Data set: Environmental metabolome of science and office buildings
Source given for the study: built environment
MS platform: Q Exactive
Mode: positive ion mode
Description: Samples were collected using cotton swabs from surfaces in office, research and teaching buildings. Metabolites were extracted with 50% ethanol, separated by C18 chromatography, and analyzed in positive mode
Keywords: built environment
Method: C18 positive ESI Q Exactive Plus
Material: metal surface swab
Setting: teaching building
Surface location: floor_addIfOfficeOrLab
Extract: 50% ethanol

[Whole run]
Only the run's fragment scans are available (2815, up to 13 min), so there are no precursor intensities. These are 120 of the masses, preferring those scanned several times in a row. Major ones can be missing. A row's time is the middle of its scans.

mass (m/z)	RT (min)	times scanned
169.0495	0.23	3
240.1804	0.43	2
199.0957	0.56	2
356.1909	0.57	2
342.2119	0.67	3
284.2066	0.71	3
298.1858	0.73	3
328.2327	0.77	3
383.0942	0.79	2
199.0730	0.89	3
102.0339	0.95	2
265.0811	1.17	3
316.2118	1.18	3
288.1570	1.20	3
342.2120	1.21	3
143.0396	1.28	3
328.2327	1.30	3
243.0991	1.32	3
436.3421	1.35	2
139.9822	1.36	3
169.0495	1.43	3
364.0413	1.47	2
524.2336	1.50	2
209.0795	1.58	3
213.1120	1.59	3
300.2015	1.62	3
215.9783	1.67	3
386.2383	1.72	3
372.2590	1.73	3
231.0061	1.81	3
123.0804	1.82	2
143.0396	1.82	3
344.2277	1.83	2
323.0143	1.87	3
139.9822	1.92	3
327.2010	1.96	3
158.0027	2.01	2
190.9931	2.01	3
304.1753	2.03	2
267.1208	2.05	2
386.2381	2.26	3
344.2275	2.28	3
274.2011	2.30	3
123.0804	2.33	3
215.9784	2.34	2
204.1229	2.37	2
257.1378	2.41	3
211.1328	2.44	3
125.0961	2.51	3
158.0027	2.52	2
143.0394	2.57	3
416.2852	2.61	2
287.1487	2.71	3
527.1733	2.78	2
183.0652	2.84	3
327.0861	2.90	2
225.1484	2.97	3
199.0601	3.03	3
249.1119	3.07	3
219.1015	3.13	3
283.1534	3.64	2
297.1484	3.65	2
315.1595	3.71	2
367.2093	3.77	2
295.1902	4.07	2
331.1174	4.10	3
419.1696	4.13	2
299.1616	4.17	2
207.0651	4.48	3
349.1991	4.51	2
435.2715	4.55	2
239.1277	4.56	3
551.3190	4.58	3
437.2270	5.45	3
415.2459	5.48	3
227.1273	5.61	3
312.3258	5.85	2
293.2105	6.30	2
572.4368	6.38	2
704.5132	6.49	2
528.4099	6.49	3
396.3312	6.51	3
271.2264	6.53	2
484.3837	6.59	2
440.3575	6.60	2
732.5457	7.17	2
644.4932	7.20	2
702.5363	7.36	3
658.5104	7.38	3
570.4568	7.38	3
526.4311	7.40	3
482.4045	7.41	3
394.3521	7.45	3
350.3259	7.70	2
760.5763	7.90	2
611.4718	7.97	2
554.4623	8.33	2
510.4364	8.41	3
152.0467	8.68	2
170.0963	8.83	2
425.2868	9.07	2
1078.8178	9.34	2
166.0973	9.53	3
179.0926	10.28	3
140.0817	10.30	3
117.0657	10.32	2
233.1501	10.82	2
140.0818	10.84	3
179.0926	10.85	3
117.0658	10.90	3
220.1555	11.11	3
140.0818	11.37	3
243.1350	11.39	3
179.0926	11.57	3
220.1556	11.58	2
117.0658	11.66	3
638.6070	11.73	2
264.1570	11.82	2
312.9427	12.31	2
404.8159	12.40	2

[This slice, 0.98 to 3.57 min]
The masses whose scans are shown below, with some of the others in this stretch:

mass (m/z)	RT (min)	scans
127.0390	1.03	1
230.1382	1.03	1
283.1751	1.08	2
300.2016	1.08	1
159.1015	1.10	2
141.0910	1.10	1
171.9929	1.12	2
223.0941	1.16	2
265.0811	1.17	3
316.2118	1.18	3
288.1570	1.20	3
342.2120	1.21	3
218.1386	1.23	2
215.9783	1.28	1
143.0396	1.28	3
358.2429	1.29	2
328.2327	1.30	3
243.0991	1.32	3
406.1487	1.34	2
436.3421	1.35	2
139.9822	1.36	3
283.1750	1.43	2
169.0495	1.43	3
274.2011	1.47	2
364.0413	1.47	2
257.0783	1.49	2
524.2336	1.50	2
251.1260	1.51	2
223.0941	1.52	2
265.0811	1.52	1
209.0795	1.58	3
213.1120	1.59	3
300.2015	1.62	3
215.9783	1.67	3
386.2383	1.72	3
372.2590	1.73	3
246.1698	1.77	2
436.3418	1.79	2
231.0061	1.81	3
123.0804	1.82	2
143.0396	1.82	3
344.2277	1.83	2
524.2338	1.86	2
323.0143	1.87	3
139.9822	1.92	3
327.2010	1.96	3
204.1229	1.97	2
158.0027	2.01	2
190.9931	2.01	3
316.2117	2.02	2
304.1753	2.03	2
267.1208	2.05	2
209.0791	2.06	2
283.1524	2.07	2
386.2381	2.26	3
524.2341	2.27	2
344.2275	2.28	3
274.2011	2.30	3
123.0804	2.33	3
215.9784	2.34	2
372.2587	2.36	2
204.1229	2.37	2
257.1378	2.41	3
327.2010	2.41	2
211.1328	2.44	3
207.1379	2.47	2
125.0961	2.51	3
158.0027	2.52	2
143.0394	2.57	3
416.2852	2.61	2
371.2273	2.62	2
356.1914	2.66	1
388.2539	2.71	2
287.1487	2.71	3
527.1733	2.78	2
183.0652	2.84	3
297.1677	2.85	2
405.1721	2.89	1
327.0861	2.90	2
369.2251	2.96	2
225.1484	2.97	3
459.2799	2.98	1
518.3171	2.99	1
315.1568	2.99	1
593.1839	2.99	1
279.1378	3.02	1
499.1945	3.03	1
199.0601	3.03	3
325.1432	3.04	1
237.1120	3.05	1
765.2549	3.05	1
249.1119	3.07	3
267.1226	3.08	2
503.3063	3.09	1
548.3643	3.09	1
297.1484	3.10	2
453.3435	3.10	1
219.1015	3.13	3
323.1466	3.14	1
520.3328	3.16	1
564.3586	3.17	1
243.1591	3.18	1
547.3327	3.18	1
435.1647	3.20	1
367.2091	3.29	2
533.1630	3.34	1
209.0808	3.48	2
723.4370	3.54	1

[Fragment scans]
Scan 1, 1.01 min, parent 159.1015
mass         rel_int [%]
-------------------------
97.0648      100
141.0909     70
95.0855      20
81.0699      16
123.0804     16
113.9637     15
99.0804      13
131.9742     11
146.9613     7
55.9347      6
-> Likely formula C8H14O3 ([M+H]+, ion C8H15O3+). Estimated probability 0.96.
Annotated peaks: 81.0699 = C6H9+ (C2H6O3 lost); 95.0855 = C7H11+ (CH2O2 + H2O lost); 97.0648 = C6H9O+ (C2H6O2 lost); 99.0804 = C6H11O+ (C2H4O2 lost); 123.0804 = C8H11O+ (2 H2O lost); 141.0909 = C8H13O2+ (H2O lost)

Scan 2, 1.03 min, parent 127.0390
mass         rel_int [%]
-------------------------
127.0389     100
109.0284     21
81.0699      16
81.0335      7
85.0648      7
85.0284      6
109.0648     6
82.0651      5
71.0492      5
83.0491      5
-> Composition C6H7O3+; not identified further. Estimated probability 1.00.
Annotated peaks: 71.0492 = C4H7O+ (C2O2 lost); 81.0335 = C5H5O+ (CH2O2 lost); 83.0491 = C5H7O+ (CO2 lost); 85.0284 = C4H5O2+ (C2H2O lost); 109.0284 = C6H5O2+ (H2O lost); 127.0389 = C6H7O3+ (precursor)

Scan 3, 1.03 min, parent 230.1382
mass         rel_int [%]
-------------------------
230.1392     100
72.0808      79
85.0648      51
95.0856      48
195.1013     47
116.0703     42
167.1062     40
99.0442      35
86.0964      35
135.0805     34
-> Composition C11H20NO4+; not identified further. Estimated probability 1.00.
Annotated peaks: 85.0648 = C5H9O+; 95.0856 = C7H11+; 99.0442 = C5H7O2+; 135.0805 = C9H11O+; 167.1062 = C10H15O2+ (CH5NO2 lost); 195.1013 = C11H15O3+ (H2O + NH3 lost); 230.1392 = C11H20NO4+ (precursor)

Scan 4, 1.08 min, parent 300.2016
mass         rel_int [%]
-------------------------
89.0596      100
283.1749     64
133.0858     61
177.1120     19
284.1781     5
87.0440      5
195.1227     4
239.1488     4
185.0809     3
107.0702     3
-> C12H26O7, seen as [M+NH4]+; assigned to Hexaethylene glycol, OCCOCCOCCOCCOCCOCCO. Estimated probability 0.94. Likely class: Organooxygen compounds.
Annotated peaks: 87.0440 = C4H7O2+; 89.0596 = C4H9O2+ (*CCOCCO); 133.0858 = C6H13O3+ (*CCOCCOCCO); 195.1227 = C8H19O5+ (*OCCOCCOCCOCCO); 283.1749 = C12H27O7+ (NH3 lost)
Structure candidates for C12H26O7 [M+NH4]+, most likely first: Hexaethylene glycol, OCCOCCOCCOCCOCCOCCO, p=94%; none of these, p=6%

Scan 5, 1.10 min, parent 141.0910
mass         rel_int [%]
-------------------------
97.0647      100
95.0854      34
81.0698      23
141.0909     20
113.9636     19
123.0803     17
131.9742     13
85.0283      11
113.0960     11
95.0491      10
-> Appears at about the same time as scan 1, and together they fit one molecule, C8H14O3, as [M+H]+ there and [M+H-H2O]+ here. So this ion is probably C8H13O2+.
Annotated peaks: 81.0698 = C6H9+ (C2H4O2 lost); 85.0283 = C4H5O2+ (C4H8 lost); 95.0491 = C6H7O+ (C2H6O lost); 95.0854 = C7H11+ (CH2O2 lost); 97.0647 = C6H9O+ (C2H4O lost); 113.0960 = C7H13O+ (CO lost); 123.0803 = C8H11O+ (H2O lost); 141.0909 = C8H13O2+ (precursor)
Structure candidates, most likely first: 3-(oxan-2-yl)propanoic acid, O=C(O)CCC1CCCCO1 as [M+H-H2O]+, p=8%; Dimedone, CC1(C)CC(=O)CC(=O)C1 as [M+H]+, p=8%; 5-(1-hydroxy-2-methylpropyl)oxolan-2-one, CC(C)C(O)C1CCC(=O)O1 as [M+H-H2O]+, p=6%; none of these, p=78%

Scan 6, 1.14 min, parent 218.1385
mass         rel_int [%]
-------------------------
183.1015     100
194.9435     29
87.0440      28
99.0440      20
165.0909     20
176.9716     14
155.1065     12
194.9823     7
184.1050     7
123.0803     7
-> Likely formula C10H16O4 ([M+NH4]+, ion C10H20NO4+). Estimated probability 0.99.
Annotated peaks: 87.0440 = C4H7O2+; 99.0440 = C5H7O2+; 123.0803 = C8H11O+; 155.1065 = C9H15O2+ (CH5NO2 lost); 165.0909 = C10H13O2+ (2 H2O + NH3 lost); 183.1015 = C10H15O3+ (H2O + NH3 lost)

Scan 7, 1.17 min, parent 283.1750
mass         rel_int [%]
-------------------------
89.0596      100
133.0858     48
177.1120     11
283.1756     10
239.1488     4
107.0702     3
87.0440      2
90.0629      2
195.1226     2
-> Appears at about the same time as scan 4, and together they fit one molecule, C12H26O7, as [M+NH4]+ there and [M+H]+ here. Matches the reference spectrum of Hexaethylene glycol. Formula C12H26O7, ion [M+H]+, structure OCCOCCOCCOCCOCCOCCO.
Annotated peaks: 87.0440 = C4H7O2+; 89.0596 = C4H9O2+ (*CCOCCO); 133.0858 = C6H13O3+ (*CCOCCOCCO); 177.1120 = C8H17O4+ (*CCOCCOCCOCCO); 195.1226 = C8H19O5+ (*OCCOCCOCCOCCO); 239.1488 = C10H23O6+ (C2H4O lost); 283.1756 = C12H27O7+ (precursor)

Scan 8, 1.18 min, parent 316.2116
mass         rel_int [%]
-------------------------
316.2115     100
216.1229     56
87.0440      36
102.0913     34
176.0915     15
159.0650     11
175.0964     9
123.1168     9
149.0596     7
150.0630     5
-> Likely formula C16H29NO5 ([M+H]+, ion C16H30NO5+). Estimated probability 0.98.
Annotated peaks: 87.0440 = C4H7O2+; 102.0913 = C5H12NO+; 123.1168 = C9H15+; 149.0596 = C9H9O2+; 159.0650 = C7H11O4+; 175.0964 = C8H15O4+; 176.0915 = C7H14NO4+; 216.1229 = C10H18NO4+; 316.2115 = C16H30NO5+ (precursor)
Structure candidates for C16H29NO5 [M+H]+, most likely first: COC(=O)CCC(=O)OCCN1C(C)(C)CC(O)CC1(C)C, p=49%; C=C(CC(=O)OC)OOCCN1C(C)(C)CC(O)CC1(C)C, p=6%; COC(=O)CCC(=O)OCCN1C(C)(C)CCC(O)C1(C)C, p=3%; none of these, p=42%

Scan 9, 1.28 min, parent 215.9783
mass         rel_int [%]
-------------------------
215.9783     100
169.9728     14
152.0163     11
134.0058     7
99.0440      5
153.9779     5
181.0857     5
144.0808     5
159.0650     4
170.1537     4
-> [M+H]+ of C7H5NO3S2; probably 2-Benzothiazolesulfonic acid, O=S(=O)(O)c1nc2ccccc2s1 or a near isomer. Estimated probability 0.71.
Annotated peaks: 134.0058 = C7H4NS+ (H2O3S lost); 152.0163 = C7H6NOS+ (O2S lost); 153.9779 = C6H4NS2+ (CH2O3 lost); 169.9728 = C6H4NOS2+ (CH2O2 lost); 215.9783 = C7H6NO3S2+ (precursor)
Structure candidates for C7H5NO3S2 [M+H]+, most likely first: 2-Benzothiazolesulfonic acid, O=S(=O)(O)c1nc2ccccc2s1, p=47%; none of these, p=53%

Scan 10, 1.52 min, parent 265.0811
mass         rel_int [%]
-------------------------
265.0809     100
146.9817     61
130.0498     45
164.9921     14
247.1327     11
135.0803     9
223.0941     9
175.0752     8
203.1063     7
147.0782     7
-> Tentatively 2-butoxyethyl 2-hydroxyethyl hydrogen phosphate, CCCCOCCOP(=O)(O)OCCO or a related isomer (C8H19O6P, [M+Na]+).

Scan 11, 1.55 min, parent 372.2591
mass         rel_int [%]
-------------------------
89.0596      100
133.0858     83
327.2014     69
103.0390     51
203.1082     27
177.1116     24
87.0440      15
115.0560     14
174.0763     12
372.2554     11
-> Likely formula C16H34O8 ([M+NH4]+, ion C16H38NO8+). Estimated probability 0.83. Likely class: Organooxygen compounds.
Annotated peaks: 87.0440 = C4H7O2+; 89.0596 = C4H9O2+; 103.0390 = C4H7O3+; 133.0858 = C6H13O3+; 174.0763 = C7H12NO4+; 177.1116 = C8H17O4+; 327.2014 = C14H31O8+ (C2H7N lost); 372.2554 = C16H38NO8+ (precursor)

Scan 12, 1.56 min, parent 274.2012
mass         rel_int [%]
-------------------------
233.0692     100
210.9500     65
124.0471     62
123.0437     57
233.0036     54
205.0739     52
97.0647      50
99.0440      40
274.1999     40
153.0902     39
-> Likely formula C14H24O4 ([M+NH4]+, ion C14H28NO4+).

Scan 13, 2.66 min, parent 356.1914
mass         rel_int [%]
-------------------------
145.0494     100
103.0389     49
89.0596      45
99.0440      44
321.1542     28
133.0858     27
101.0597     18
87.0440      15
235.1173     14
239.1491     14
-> Ion formula probably C14H30NO9+. Estimated probability 0.51.
Annotated peaks: 87.0440 = C4H7O2+; 89.0596 = C4H9O2+; 99.0440 = C5H7O2+; 101.0597 = C5H9O2+; 103.0389 = C4H7O3+; 133.0858 = C6H13O3+; 145.0494 = C6H9O4+; 235.1173 = C10H19O6+; 239.1491 = C10H23O6+; 321.1542 = C14H25O8+ (H2O + NH3 lost)

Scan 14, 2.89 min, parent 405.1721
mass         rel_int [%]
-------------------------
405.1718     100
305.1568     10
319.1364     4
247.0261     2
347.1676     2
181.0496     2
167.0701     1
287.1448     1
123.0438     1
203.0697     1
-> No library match. No formula scored well. Fragments with one fitting formula: 123.0438 C7H7O2+.

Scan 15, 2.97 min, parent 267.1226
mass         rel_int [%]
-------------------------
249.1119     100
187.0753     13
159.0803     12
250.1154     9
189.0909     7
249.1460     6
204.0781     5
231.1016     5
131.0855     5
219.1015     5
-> Likely formula C14H18O5 ([M+H]+, ion C14H19O5+). Estimated probability 0.95.
Annotated peaks: 131.0855 = C10H11+; 159.0803 = C11H11O+; 187.0753 = C12H11O2+; 189.0909 = C12H13O2+ (C2H6O3 lost); 219.1015 = C13H15O3+ (CH4O2 lost); 231.1016 = C14H15O3+ (2 H2O lost); 249.1119 = C14H17O4+ (H2O lost)

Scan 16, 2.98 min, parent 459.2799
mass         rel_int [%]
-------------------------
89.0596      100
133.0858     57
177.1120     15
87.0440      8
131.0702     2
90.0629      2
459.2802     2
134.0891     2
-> C20H42O11, [M+H]+: decaethylene glycol or an isomer (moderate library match). OCCOCCOCCOCCOCCOCCOCCOCCOCCOCCO.
Annotated peaks: 87.0440 = C4H7O2+; 89.0596 = C4H9O2+; 131.0702 = C6H11O3+; 133.0858 = C6H13O3+; 177.1120 = C8H17O4+; 459.2802 = C20H43O11+ (precursor)

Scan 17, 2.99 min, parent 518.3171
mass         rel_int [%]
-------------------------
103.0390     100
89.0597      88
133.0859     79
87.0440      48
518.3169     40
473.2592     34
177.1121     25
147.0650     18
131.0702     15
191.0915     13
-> Likely formula C22H44O12 ([M+NH4]+, ion C22H48NO12+). Estimated probability 0.93. Likely class: Carboxylic acids and derivatives.
Annotated peaks: 87.0440 = C4H7O2+; 89.0597 = C4H9O2+; 103.0390 = C4H7O3+; 131.0702 = C6H11O3+; 133.0859 = C6H13O3+; 147.0650 = C6H11O4+; 177.1121 = C8H17O4+; 191.0915 = C8H15O5+; 473.2592 = C20H41O12+ (C2H7N lost); 518.3169 = C22H48NO12+ (precursor)
Structure candidates for C22H44O12 [M+NH4]+, most likely first: CCOC(=O)COCCOCCOCCOCCOCCOCCOCCOCCOCCO (in silico), p=20%; COC(=O)CCOCCOCCOCCOCCOCCOCCOCCOCCOCCO, p=3%; none of these, p=77%

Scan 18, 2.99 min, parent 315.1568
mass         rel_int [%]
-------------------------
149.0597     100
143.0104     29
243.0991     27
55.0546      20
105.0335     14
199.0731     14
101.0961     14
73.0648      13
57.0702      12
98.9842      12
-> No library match. Candidate ion formulas, none certain: C12H28O7P+, score 0.63; C17H24NaO4+, score 0.13. If right, neutral C12H27O7P, [M+H]+. Assuming C12H28O7P+: fragments: 243.0991 C8H20O6P+, 199.0731 C6H16O5P+, 149.0597 C9H9O2+, 143.0104 C2H8O5P+, 105.0335 C7H5O+, 101.0961 C6H13O+, 98.9842 H4O4P+, 73.0648 C4H9O+, 57.0702 C4H9+, 55.0546 C4H7+.

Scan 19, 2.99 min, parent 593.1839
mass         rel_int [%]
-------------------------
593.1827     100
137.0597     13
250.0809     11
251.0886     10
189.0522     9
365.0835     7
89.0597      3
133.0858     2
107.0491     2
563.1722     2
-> Likely formula C26H34O14 ([M+Na]+, ion C26H34NaO14+). Estimated probability 0.98. Likely class: Tannins.
Annotated peaks: 89.0597 = C4H9O2+; 107.0491 = C7H7O+; 133.0858 = C6H13O3+; 137.0597 = C8H9O2+; 189.0522 = C9H10NaO3+; 250.0809 = C11H15NaO5+•; 251.0886 = C11H16NaO5+; 365.0835 = C15H18NaO9+; 563.1722 = C25H32NaO13+ (CH2O lost); 593.1827 = C26H34NaO14+ (precursor)
Structure candidates for C26H34O14 [M+Na]+, most likely first: COc1cc(C(=O)OCC2OC(Oc3c(OC)cc(CC(O)CO)cc3OC)C(O)C(O)C2O)cc(OC)c1O (in silico), p=15%; none of these, p=85%

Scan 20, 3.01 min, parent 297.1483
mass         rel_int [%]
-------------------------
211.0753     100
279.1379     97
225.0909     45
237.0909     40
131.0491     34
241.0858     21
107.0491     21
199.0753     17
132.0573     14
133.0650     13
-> Composition C19H21O3+; not identified further. Estimated probability 1.00.
Annotated peaks: 107.0491 = C7H7O+; 131.0491 = C9H7O+; 132.0573 = C9H8O+•; 133.0650 = C9H9O+; 199.0753 = C13H11O2+ (C6H10O lost); 211.0753 = C14H11O2+ (C5H10O lost); 225.0909 = C15H13O2+ (C4H8O lost); 237.0909 = C16H13O2+ (C3H8O lost); 241.0858 = C15H13O3+ (C4H8 lost); 279.1379 = C19H19O2+ (H2O lost)

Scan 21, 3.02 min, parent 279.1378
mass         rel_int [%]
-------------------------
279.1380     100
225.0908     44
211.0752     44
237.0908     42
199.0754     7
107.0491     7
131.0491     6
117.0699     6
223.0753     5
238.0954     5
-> Composition C19H19O2+; not identified further. Estimated probability 0.99.
Annotated peaks: 107.0491 = C7H7O+; 117.0699 = C9H9+; 131.0491 = C9H7O+; 199.0754 = C13H11O2+ (C6H8 lost); 211.0752 = C14H11O2+ (C5H8 lost); 223.0753 = C15H11O2+ (C4H8 lost); 225.0908 = C15H13O2+ (C4H6 lost); 237.0908 = C16H13O2+ (C3H6 lost); 279.1380 = C19H19O2+ (precursor)

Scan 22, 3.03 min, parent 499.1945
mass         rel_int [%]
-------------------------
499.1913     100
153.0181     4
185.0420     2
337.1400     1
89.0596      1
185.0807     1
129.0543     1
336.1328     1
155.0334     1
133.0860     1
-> Likely formula C25H32O9 ([M+Na]+, ion C25H32NaO9+). Estimated probability 0.94.
Annotated peaks: 89.0596 = C4H9O2+; 129.0543 = C6H9O3+; 133.0860 = C6H13O3+; 153.0181 = C7H5O4+; 155.0334 = C7H7O4+; 185.0420 = C6H10NaO5+; 185.0807 = C9H13O4+; 336.1328 = C19H21NaO4+•; 337.1400 = C19H22NaO4+; 499.1913 = C25H32NaO9+ (precursor)

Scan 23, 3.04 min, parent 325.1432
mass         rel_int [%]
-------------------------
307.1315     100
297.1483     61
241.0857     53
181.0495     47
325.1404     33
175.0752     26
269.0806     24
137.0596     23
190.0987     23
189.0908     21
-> Composition C20H21O4+; not identified further. Estimated probability 0.93.
Annotated peaks: 137.0596 = C8H9O2+; 175.0752 = C11H11O2+; 181.0495 = C9H9O4+; 189.0908 = C12H13O2+; 190.0987 = C12H14O2+•; 241.0857 = C15H13O3+ (C5H8O lost); 269.0806 = C16H13O4+ (C4H8 lost); 297.1483 = C19H21O3+ (CO lost); 307.1315 = C20H19O3+ (H2O lost); 325.1404 = C20H21O4+ (precursor)

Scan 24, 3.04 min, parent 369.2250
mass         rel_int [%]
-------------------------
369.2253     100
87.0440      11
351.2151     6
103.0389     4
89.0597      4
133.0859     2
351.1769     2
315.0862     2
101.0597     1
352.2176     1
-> Likely formula C18H34O6 ([M+Na]+, ion C18H34NaO6+). Estimated probability 0.93.
Annotated peaks: 87.0440 = C4H7O2+; 89.0597 = C4H9O2+; 101.0597 = C5H9O2+; 103.0389 = C4H7O3+; 133.0859 = C6H13O3+; 351.2151 = C18H32NaO5+ (H2O lost); 369.2253 = C18H34NaO6+ (precursor)

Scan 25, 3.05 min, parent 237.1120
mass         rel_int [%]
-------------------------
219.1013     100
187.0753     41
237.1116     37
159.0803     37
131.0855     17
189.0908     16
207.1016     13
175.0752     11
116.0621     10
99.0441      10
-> Likely formula C13H16O4 ([M+H]+, ion C13H17O4+). Estimated probability 0.86.
Annotated peaks: 99.0441 = C5H7O2+; 116.0621 = C9H8+•; 131.0855 = C10H11+; 159.0803 = C11H11O+ (C2H6O3 lost); 175.0752 = C11H11O2+ (C2H6O2 lost); 187.0753 = C12H11O2+; 189.0908 = C12H13O2+ (CH4O2 lost); 207.1016 = C12H15O3+ (CH2O lost); 219.1013 = C13H15O3+ (H2O lost); 237.1116 = C13H17O4+ (precursor)
Structure candidates for C13H16O4 [M+H]+, most likely first: COc1cc(C2OCC3COCC32)ccc1O, p=32%; COc1cc(C23COCC2COC3)ccc1O, p=11%; none of these, p=57%

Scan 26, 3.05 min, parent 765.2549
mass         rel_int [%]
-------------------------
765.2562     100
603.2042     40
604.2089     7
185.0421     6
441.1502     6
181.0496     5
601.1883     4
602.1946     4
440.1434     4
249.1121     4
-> [M+Na]+, C34H46O18, COc1cc(C2OCC3C(c4cc(OC)c(OC5OC(CO)C(O)C(O)C5O)c(OC)c4)OCC23)cc(OC)c1OC1OC(CO)C(O)C(O)C1O, Eleutheroside E [level 2] Regioisomers cannot be ruled out by MS2. Compound class: Lignans, neolignans and related compounds > Lignan glycosides.
Annotated peaks: 185.0421 = C6H10NaO5+; 441.1502 = C22H26NaO8+; 601.1883 = C28H34NaO13+; 602.1946 = C28H35NaO13+•; 603.2042 = C28H36NaO13+; 765.2562 = C34H46NaO18+ (precursor)

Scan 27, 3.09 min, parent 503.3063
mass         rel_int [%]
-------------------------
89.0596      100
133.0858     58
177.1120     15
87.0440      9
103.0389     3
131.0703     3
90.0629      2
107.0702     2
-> Level 2: undecaethylene glycol | C22H46O12 | [M+H]+ | OCCOCCOCCOCCOCCOCCOCCOCCOCCOCCOCCO. Compound class: Organooxygen compounds.
Annotated peaks: 87.0440 = C4H7O2+; 89.0596 = C4H9O2+ (*CCOCCO); 107.0702 = C4H11O3+ (*OCCOCCO); 131.0703 = C6H11O3+; 133.0858 = C6H13O3+ (*CCOCCOCCO); 177.1120 = C8H17O4+ (*CCOCCOCCOCCO)

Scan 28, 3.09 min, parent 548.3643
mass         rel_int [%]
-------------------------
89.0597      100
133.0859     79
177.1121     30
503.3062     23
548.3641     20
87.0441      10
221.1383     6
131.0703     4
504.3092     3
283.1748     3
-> Likely formula C24H50O12 ([M+NH4]+, ion C24H54NO12+). Estimated probability 0.94. Likely class: Organooxygen compounds.
Annotated peaks: 87.0441 = C4H7O2+; 89.0597 = C4H9O2+; 131.0703 = C6H11O3+; 133.0859 = C6H13O3+; 177.1121 = C8H17O4+; 221.1383 = C10H21O5+; 503.3062 = C22H47O12+ (C2H7N lost); 548.3641 = C24H54NO12+ (precursor)
Structure candidates for C24H50O12 [M+NH4]+, most likely first: CCOCCOCCOCCOCCOCCOCCOCCOCCOCCOCCOCCO (in silico), p=13%; none of these, p=87%

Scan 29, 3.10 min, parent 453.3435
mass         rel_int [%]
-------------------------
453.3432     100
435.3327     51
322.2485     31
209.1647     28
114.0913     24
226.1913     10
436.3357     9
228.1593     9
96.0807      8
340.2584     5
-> Composition C24H45N4O4+; not identified further. Estimated probability 0.99. Likely class: Lactams.
Annotated peaks: 96.0807 = C6H10N+; 114.0913 = C6H12NO+; 209.1647 = C12H21N2O+; 226.1913 = C12H24N3O+; 228.1593 = C12H22NO3+; 322.2485 = C18H32N3O2+; 340.2584 = C18H34N3O3+; 435.3327 = C24H43N4O3+ (H2O lost); 453.3432 = C24H45N4O4+ (precursor)

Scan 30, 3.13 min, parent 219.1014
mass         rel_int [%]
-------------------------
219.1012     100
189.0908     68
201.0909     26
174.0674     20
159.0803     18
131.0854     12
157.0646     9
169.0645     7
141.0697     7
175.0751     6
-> Composition C13H15O3+; not identified further. Estimated probability 1.00.
Annotated peaks: 131.0854 = C10H11+ (C3H4O3 lost); 141.0697 = C11H9+ (C2H6O3 lost); 157.0646 = C11H9O+ (C2H6O2 lost); 159.0803 = C11H11O+ (C2H4O2 lost); 169.0645 = C12H9O+; 174.0674 = C11H10O2+•; 175.0751 = C11H11O2+ (C2H4O lost); 189.0908 = C12H13O2+ (CH2O lost); 201.0909 = C13H13O2+ (H2O lost); 219.1012 = C13H15O3+ (precursor)

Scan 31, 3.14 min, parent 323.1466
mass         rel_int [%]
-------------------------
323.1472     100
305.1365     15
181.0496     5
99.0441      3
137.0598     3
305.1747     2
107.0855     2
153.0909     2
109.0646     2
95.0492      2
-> Likely formula C15H24O6 ([M+Na]+, ion C15H24NaO6+). Estimated probability 0.91.
Annotated peaks: 95.0492 = C6H7O+; 99.0441 = C5H7O2+; 107.0855 = C8H11+; 109.0646 = C7H9O+; 137.0598 = C8H9O2+; 153.0909 = C9H13O2+; 181.0496 = C9H9O4+; 305.1365 = C15H22NaO5+ (H2O lost); 323.1472 = C15H24NaO6+ (precursor)

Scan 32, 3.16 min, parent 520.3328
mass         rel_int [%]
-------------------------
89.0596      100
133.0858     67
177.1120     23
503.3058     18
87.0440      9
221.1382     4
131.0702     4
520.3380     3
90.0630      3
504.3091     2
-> Comes out with scan 27, and together they fit one molecule, C22H46O12, as [M+H]+ there and [M+NH4]+ here. undecaethylene glycol, C22H46O12, [M+NH4]+, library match (level 2). SMILES OCCOCCOCCOCCOCCOCCOCCOCCOCCOCCOCCO.
Annotated peaks: 87.0440 = C4H7O2+; 89.0596 = C4H9O2+ (*CCOCCO); 131.0702 = C6H11O3+; 133.0858 = C6H13O3+ (*CCOCCOCCO); 177.1120 = C8H17O4+ (*CCOCCOCCOCCO); 221.1382 = C10H21O5+ (*CCOCCOCCOCCOCCO); 503.3058 = C22H47O12+ (NH3 lost); 520.3380 = C22H50NO12+ (precursor)

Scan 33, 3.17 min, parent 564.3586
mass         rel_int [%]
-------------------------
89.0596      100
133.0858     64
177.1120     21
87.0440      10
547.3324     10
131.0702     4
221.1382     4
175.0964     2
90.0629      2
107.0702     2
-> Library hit: dodecaethylene glycol; C24H50O13; [M+NH4]+; OCCOCCOCCOCCOCCOCCOCCOCCOCCOCCOCCOCCO. Compound class: Organic oxygen compounds / Organooxygen compounds.
Annotated peaks: 87.0440 = C4H7O2+; 89.0596 = C4H9O2+ (*CCOCCO); 131.0702 = C6H11O3+; 133.0858 = C6H13O3+ (*CCOCCOCCO); 175.0964 = C8H15O4+; 177.1120 = C8H17O4+ (*CCOCCOCCOCCO); 221.1382 = C10H21O5+ (*CCOCCOCCOCCOCCO); 547.3324 = C24H51O13+ (NH3 lost)

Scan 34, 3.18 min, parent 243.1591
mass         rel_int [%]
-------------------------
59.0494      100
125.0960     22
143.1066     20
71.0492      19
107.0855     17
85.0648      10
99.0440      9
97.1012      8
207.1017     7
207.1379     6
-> Composition C13H23O4+; not identified further. Estimated probability 0.96.
Annotated peaks: 59.0494 = C3H7O+; 71.0492 = C4H7O+; 85.0648 = C5H9O+; 97.1012 = C7H13+; 99.0440 = C5H7O2+; 107.0855 = C8H11+; 125.0960 = C8H13O+; 143.1066 = C8H15O2+; 207.1379 = C13H19O2+ (2 H2O lost)

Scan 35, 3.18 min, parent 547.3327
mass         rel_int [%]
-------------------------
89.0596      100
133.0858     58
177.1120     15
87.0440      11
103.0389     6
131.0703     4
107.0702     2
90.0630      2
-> Elutes with scan 33, and together they fit one molecule, C24H50O13, as [M+NH4]+ there and [M+H]+ here. Likely dodecaethylene glycol, OCCOCCOCCOCCOCCOCCOCCOCCOCCOCCOCCOCCO (C24H50O13, [M+H]+). Estimated probability 0.84.
Annotated peaks: 87.0440 = C4H7O2+; 89.0596 = C4H9O2+ (*CCOCCO); 103.0389 = C4H7O3+; 133.0858 = C6H13O3+ (*CCOCCOCCO); 177.1120 = C8H17O4+ (*CCOCCOCCOCCO)
Structure candidates for C24H50O13 [M+H]+, most likely first: dodecaethylene glycol, OCCOCCOCCOCCOCCOCCOCCOCCOCCOCCOCCOCCO, p=84%; none of these, p=16%

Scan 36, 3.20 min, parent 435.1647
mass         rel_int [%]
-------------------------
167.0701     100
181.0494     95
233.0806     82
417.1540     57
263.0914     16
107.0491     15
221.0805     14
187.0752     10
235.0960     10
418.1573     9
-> Likely formula C22H26O9 ([M+H]+, ion C22H27O9+). Estimated probability 1.00.
Annotated peaks: 107.0491 = C7H7O+; 167.0701 = C9H11O3+; 181.0494 = C9H9O4+; 187.0752 = C12H11O2+; 221.0805 = C12H13O4+; 233.0806 = C13H13O4+; 235.0960 = C13H15O4+; 263.0914 = C14H15O5+; 417.1540 = C22H25O8+ (H2O lost)
Structure candidates for C22H26O9 [M+H]+, most likely first: Ciwujiatone, COc1cc(C(=O)C2COC(c3cc(OC)c(O)c(OC)c3)C2CO)cc(OC)c1O, p=45%; COc1cc(C2OCC3C2COC3(O)c2cc(OC)c(O)c(OC)c2)cc(OC)c1O (in silico), p=3%; none of these, p=52%

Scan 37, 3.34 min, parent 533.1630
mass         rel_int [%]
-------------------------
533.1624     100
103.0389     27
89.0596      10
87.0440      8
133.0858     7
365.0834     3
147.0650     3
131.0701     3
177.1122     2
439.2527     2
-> Likely formula C24H30O12 ([M+Na]+, ion C24H30NaO12+). Estimated probability 0.99. Likely class: Tannins.
Annotated peaks: 87.0440 = C4H7O2+; 89.0596 = C4H9O2+; 103.0389 = C4H7O3+; 131.0701 = C6H11O3+; 133.0858 = C6H13O3+; 147.0650 = C6H11O4+; 177.1122 = C8H17O4+; 365.0834 = C15H18NaO9+; 533.1624 = C24H30NaO12+ (precursor)

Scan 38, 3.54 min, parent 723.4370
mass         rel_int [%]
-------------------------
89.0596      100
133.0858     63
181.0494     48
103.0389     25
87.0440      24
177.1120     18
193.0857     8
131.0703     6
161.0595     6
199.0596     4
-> Likely HO-PEG16-OH, OCCOCCOCCOCCOCCOCCOCCOCCOCCOCCOCCOCCOCCOCCOCCOCCO (C32H66O17, [M+H]+). Estimated probability 0.90. Likely class: Organooxygen compounds.
Annotated peaks: 87.0440 = C4H7O2+; 89.0596 = C4H9O2+ (*CCOCCO); 103.0389 = C4H7O3+; 131.0703 = C6H11O3+; 133.0858 = C6H13O3+ (*CCOCCOCCO); 161.0595 = C10H9O2+; 177.1120 = C8H17O4+ (*CCOCCOCCOCCO); 181.0494 = C9H9O4+; 193.0857 = C11H13O3+; 199.0596 = C9H11O5+
Structure candidates for C32H66O17 [M+H]+, most likely first: HO-PEG16-OH, OCCOCCOCCOCCOCCOCCOCCOCCOCCOCCOCCOCCOCCOCCOCCOCCO, p=90%; none of these, p=10%

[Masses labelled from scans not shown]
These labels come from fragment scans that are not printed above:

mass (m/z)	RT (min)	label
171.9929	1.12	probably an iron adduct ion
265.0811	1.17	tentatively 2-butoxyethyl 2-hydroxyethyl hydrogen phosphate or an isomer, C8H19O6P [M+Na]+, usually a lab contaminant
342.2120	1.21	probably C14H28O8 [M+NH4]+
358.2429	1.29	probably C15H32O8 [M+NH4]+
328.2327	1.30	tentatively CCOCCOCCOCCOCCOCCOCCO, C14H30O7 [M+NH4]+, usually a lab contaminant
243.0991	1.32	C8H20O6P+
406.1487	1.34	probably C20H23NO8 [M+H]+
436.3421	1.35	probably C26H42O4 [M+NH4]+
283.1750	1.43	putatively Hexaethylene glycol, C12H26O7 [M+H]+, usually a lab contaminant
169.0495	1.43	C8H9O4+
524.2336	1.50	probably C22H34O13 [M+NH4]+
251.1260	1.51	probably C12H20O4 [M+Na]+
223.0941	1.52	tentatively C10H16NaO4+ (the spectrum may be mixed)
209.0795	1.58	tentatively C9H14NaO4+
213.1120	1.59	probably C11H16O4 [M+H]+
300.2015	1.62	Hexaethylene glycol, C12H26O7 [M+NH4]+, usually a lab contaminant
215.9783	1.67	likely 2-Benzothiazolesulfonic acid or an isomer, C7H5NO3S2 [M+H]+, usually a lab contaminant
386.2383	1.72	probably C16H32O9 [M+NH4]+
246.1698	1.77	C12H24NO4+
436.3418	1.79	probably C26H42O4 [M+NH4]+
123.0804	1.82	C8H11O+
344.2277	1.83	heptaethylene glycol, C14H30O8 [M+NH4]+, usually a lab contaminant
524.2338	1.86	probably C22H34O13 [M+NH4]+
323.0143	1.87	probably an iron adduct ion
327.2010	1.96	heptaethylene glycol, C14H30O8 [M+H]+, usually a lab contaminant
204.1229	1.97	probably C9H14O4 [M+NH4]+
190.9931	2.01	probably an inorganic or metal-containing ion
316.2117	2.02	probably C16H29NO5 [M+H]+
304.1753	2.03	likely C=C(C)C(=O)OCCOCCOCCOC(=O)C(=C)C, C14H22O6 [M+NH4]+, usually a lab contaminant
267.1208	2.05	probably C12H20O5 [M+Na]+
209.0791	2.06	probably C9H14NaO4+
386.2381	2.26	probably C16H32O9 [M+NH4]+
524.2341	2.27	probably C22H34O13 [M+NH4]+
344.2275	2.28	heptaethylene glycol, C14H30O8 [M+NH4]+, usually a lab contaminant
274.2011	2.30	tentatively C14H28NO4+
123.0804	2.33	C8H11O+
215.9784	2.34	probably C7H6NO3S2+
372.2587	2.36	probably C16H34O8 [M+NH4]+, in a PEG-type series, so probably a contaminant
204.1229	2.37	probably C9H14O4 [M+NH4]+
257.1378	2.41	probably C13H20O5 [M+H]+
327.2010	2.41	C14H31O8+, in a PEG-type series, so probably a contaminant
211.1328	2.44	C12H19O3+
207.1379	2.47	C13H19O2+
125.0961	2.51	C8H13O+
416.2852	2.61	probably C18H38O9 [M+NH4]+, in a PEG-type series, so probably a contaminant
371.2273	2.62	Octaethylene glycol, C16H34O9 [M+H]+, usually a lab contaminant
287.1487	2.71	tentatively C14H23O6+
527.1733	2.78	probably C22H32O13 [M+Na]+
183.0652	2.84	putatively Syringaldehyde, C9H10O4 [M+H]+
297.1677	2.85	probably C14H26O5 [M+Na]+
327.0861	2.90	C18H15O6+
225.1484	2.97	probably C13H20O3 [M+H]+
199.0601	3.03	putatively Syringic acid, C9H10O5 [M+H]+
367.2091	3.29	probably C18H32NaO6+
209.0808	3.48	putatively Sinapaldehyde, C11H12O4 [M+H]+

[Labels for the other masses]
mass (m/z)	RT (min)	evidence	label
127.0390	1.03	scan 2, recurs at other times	C6H7O3+ (perhaps background, or a peak's tail)
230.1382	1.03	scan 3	C11H20NO4+
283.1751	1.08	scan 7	putatively Hexaethylene glycol, C12H26O7 [M+H]+, usually a lab contaminant
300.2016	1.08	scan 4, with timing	probably [M+NH4]+ of the molecule that gives 283.1751 (putatively Hexaethylene glycol), usually a lab contaminant
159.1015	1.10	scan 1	probably C8H14O3 [M+H]+
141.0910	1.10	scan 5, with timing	probably [M+H-H2O]+ of the molecule that gives 159.1015 (C8H14O3)
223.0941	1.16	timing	probably [M+Na]+ of the molecule that gives 218.1386 (C10H16O4)
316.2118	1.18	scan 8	probably C16H29NO5 [M+H]+
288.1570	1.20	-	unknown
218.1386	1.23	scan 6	probably C10H16O4 [M+NH4]+
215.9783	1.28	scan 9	likely 2-Benzothiazolesulfonic acid or an isomer, C7H5NO3S2 [M+H]+, usually a lab contaminant
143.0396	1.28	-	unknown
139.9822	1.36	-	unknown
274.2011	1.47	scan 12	probably C14H24O4 [M+NH4]+
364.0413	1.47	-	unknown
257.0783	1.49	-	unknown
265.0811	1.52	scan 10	tentatively 2-butoxyethyl 2-hydroxyethyl hydrogen phosphate or an isomer, C8H19O6P [M+Na]+, usually a lab contaminant
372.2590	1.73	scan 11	probably C16H34O8 [M+NH4]+
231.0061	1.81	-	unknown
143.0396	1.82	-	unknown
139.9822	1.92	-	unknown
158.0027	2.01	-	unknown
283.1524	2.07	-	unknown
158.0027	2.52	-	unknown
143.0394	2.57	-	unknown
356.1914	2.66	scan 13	tentatively C14H30NO9+
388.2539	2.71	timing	probably [M+NH4]+ of the molecule that gives 371.2273 (Octaethylene glycol), usually a lab contaminant
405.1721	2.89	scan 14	unknown
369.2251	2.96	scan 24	probably C18H34O6 [M+Na]+
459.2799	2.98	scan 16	tentatively decaethylene glycol or an isomer, C20H42O11 [M+H]+, usually a lab contaminant
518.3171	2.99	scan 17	probably C22H44O12 [M+NH4]+
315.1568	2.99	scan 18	unknown
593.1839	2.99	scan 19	probably C26H34O14 [M+Na]+
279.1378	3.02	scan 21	C19H19O2+
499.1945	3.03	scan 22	probably C25H32O9 [M+Na]+
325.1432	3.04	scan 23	C20H21O4+
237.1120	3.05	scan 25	probably C13H16O4 [M+H]+
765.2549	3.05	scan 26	putatively Eleutheroside E or an isomer, C34H46O18 [M+Na]+
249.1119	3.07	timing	probably [M+H-H2O]+ of the molecule that gives 267.1226 (C14H18O5)
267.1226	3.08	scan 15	probably C14H18O5 [M+H]+
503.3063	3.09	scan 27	putatively undecaethylene glycol, C22H46O12 [M+H]+, usually a lab contaminant
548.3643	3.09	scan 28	probably C24H50O12 [M+NH4]+, in a PEG-type series, so probably a contaminant
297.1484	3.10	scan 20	C19H21O3+
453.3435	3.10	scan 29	C24H45N4O4+
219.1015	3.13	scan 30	C13H15O3+
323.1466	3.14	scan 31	probably C15H24O6 [M+Na]+
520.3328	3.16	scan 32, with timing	probably [M+NH4]+ of the molecule that gives 503.3063 (putatively undecaethylene glycol), usually a lab contaminant
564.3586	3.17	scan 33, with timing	probably [M+NH4]+ of the molecule that gives 547.3327 (likely dodecaethylene glycol), usually a lab contaminant
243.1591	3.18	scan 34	C13H23O4+
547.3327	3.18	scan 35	likely dodecaethylene glycol, C24H50O13 [M+H]+, usually a lab contaminant
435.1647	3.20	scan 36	probably C22H26O9 [M+H]+
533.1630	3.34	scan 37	probably C24H30O12 [M+Na]+
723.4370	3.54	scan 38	likely HO-PEG16-OH, C32H66O17 [M+H]+, usually a lab contaminant

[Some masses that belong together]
- At 1.08 min, 2 masses probably come from one molecule, putatively Hexaethylene glycol (C12H26O7), usually a lab contaminant: 283.1751 [M+H]+ and 300.2016 [M+NH4]+.
- At 1.10 min, 2 masses probably come from one molecule, C8H14O3: 159.1015 [M+H]+ and 141.0910 [M+H-H2O]+.
- At 1.23 min, 2 masses probably come from one molecule, C10H16O4: 218.1386 [M+NH4]+ and 223.0941 [M+Na]+.
- At 2.62 min, 2 masses probably come from one molecule, Octaethylene glycol (C16H34O9), usually a lab contaminant: 371.2273 [M+H]+ and 388.2539 [M+NH4]+.
- At 3.08 min, 2 masses probably come from one molecule, C14H18O5: 267.1226 [M+H]+ and 249.1119 [M+H-H2O]+.
- At 3.09 min, 2 masses probably come from one molecule, putatively undecaethylene glycol (C22H46O12), usually a lab contaminant: 503.3063 [M+H]+ and 520.3328 [M+NH4]+.
- At 3.18 min, 2 masses probably come from one molecule, likely dodecaethylene glycol (C24H50O13), usually a lab contaminant: 547.3327 [M+H]+ and 564.3586 [M+NH4]+.